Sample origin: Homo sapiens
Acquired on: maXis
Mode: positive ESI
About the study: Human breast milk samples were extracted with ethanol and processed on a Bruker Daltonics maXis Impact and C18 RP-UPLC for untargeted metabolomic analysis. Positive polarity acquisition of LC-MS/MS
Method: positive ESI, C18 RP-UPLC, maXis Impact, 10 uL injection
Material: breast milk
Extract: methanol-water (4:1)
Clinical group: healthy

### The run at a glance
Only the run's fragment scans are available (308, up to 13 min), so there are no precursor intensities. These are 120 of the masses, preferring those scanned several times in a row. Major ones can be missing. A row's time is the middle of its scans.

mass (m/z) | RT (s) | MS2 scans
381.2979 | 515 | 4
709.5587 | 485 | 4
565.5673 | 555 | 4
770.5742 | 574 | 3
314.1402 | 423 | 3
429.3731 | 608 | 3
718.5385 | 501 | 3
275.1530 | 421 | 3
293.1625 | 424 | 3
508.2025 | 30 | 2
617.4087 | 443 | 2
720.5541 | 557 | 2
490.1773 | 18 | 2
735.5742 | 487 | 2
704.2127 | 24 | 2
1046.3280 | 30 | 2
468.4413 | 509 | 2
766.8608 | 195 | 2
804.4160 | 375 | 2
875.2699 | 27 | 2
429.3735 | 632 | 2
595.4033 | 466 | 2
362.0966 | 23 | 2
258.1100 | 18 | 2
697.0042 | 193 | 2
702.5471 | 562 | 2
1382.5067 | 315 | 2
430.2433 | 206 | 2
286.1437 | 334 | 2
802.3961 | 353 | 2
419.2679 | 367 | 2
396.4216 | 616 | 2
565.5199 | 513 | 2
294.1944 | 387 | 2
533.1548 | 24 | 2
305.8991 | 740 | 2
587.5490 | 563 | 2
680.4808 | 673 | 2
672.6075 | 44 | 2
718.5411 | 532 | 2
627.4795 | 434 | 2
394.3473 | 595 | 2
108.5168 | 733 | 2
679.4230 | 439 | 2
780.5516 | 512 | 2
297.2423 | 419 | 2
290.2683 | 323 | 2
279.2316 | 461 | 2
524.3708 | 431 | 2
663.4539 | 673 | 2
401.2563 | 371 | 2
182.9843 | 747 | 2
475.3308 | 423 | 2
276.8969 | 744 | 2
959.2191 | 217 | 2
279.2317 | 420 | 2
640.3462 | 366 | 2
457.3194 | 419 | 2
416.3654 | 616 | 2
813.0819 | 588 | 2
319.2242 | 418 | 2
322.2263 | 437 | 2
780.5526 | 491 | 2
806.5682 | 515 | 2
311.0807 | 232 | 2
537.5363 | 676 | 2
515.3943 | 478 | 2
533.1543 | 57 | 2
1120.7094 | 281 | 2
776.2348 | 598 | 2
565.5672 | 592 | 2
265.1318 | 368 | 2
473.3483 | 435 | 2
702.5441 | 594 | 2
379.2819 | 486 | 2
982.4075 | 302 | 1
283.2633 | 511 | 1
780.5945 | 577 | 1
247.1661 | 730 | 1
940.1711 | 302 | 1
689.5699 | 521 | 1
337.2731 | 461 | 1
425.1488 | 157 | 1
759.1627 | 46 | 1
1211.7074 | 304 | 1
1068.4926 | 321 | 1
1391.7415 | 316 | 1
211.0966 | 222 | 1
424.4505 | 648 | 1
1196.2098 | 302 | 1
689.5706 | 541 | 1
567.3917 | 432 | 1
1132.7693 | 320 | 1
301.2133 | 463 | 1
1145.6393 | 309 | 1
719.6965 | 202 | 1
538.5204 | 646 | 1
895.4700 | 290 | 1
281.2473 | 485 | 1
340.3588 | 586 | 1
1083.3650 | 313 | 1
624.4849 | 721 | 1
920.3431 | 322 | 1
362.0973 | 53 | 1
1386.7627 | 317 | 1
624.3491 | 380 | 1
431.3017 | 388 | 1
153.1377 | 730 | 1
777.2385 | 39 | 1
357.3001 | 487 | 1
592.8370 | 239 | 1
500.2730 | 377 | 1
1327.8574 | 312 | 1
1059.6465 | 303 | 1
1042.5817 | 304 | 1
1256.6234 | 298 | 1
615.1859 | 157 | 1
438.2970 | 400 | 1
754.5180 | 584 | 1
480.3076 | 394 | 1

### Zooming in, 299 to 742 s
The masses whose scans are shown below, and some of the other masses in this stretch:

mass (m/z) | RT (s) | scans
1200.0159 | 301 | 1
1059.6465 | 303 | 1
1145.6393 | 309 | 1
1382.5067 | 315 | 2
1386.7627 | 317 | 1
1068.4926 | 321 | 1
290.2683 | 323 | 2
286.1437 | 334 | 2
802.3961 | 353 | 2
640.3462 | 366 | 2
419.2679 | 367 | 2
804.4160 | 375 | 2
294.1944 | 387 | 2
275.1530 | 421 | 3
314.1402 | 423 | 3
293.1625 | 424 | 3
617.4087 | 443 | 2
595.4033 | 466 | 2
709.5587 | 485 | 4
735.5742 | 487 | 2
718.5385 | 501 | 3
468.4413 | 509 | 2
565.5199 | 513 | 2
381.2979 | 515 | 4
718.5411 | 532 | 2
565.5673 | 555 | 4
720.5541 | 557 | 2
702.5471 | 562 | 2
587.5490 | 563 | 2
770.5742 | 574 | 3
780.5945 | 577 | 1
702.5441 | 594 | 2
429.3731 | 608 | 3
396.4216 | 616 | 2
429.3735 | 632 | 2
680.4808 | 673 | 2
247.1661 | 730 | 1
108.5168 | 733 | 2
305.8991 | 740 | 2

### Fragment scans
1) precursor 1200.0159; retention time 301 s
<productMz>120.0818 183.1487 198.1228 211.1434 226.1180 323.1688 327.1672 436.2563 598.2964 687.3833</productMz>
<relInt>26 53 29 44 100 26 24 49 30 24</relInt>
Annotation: Not annotated.

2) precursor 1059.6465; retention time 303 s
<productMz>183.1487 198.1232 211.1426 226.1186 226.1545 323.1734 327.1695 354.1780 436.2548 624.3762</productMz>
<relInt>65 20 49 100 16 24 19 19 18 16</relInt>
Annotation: Unassigned.

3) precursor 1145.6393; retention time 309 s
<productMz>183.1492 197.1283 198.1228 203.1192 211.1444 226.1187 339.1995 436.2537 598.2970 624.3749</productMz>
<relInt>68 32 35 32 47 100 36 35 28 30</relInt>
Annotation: Not annotated.

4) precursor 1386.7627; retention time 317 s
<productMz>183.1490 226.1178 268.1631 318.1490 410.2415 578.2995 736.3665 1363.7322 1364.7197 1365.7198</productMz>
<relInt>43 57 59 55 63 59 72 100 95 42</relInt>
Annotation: No annotation.

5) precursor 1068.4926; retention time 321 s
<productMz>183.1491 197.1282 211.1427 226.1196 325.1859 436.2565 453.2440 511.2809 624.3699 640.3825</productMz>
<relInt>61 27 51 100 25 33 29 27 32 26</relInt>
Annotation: No confident match or formula.

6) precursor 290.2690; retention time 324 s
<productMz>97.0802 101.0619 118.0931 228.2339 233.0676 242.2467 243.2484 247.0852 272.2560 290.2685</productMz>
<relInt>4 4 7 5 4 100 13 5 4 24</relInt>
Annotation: The ion is C16H36NO3+. (p = 0.90)

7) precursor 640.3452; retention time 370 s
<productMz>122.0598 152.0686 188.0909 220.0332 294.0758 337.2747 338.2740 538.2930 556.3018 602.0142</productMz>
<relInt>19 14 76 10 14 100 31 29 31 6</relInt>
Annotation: Peaks explained: 556.3018 C28H47NO8P+, 188.0909 C8H14NO4+. Ion C29H55NO12P+, likely [M+H]+ of C29H54NO12P; structure open. (p = 0.93).
Candidates for C29H54NO12P [M+H]+, with the chance of each:
  CCCCCC=CCC=CCCCCCCCC(=O)OCC(O)COP(=O)(O)OCCNCC1(O)OCC(O)C(O)C1O 44%
  CCCCCC=CCC=CCCCCCCCC(=O)OC(CO)COP(=O)(O)OCCNCC1(O)OCC(O)C(O)C1O 27%
  Hexosyl LPE 18:2, CCCCCC=CCC=CCCCCCCCC(=O)OC(CO)COP(=O)(O)OCCNC1OC(CO)C(O)C(O)C1O 6%
  other 23%

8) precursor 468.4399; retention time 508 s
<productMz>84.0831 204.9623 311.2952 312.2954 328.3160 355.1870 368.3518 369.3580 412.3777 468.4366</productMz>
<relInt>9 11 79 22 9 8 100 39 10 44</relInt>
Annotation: Tentatively CCCCCCCCCCCCCCCCCC(=O)OCCN1C(C)(C)CC(O)CC1(C)C or a related isomer (C29H57NO3, [M+H]+). (p = 0.52) Likely class: Fatty Acyls. A better scan would help confirm this.

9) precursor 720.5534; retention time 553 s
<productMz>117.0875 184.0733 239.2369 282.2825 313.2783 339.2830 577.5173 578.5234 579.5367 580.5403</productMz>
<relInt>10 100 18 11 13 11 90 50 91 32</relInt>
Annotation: Fragments: 578.5234 C33H73NO4P+, 577.5173 C37H69O4+, 239.2369 C16H31O+, 184.0733 C5H15NO4P+. The ion is C39H79NO8P+. (p = 0.99) Likely class: Glycerophospholipids.

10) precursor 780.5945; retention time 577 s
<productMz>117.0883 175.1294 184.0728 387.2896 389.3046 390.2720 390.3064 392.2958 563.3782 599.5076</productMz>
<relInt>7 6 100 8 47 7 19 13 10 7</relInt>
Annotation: The ion is best explained as C45H83NO7P+.

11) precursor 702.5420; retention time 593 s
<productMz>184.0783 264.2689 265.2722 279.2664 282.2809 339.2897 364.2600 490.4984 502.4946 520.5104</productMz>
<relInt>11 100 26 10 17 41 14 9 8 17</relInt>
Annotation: The ion is C39H77NO7P+.

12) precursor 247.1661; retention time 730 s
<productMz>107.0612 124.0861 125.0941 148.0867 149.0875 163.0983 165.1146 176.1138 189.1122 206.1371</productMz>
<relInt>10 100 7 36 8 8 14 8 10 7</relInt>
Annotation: The ion is C12H19N6+. A better scan would help confirm this. (p = 0.95)

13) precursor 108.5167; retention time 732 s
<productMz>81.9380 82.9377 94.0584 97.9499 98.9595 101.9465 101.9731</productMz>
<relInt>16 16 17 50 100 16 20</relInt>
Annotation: Reads as inorganic or metal-containing ion. (p = 0.80)

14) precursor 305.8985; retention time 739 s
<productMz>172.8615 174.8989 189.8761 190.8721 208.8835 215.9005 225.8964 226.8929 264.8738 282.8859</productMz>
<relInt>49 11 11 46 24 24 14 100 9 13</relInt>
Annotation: Reads as inorganic or metal-containing ion. (p = 0.80)

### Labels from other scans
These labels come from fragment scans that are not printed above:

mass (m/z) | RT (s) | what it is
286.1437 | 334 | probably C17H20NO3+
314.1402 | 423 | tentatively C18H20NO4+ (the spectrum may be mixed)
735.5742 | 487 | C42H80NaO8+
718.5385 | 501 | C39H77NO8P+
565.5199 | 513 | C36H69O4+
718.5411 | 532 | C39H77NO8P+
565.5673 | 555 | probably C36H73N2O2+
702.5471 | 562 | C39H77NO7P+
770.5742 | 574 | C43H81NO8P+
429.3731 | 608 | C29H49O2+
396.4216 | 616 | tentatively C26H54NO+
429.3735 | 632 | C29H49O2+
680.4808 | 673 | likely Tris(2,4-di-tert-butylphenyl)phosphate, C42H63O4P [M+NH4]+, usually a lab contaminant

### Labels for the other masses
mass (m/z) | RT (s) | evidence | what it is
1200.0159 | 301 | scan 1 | no label
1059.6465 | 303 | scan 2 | no label
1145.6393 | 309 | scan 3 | no label
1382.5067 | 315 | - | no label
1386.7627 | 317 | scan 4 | no label
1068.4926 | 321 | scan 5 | no label
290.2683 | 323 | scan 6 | C16H36NO3+
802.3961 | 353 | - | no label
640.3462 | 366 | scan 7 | probably C29H54NO12P [M+H]+
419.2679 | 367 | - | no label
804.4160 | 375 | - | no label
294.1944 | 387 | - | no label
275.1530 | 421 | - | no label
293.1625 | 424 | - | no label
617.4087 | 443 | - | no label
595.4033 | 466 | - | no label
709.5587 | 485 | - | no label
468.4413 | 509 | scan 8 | tentatively CCCCCCCCCCCCCCCCCC(=O)OCCN1C(C)(C)CC(O)CC1(C)C or an isomer, C29H57NO3 [M+H]+, usually a lab contaminant
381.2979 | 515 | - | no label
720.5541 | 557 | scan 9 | C39H79NO8P+
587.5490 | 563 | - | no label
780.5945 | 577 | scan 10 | C45H83NO7P+
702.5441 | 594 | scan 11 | probably C39H77NO7P+
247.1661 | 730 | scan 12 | probably C12H19N6+
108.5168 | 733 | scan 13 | probably an inorganic or metal-containing ion
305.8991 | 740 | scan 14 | probably an inorganic or metal-containing ion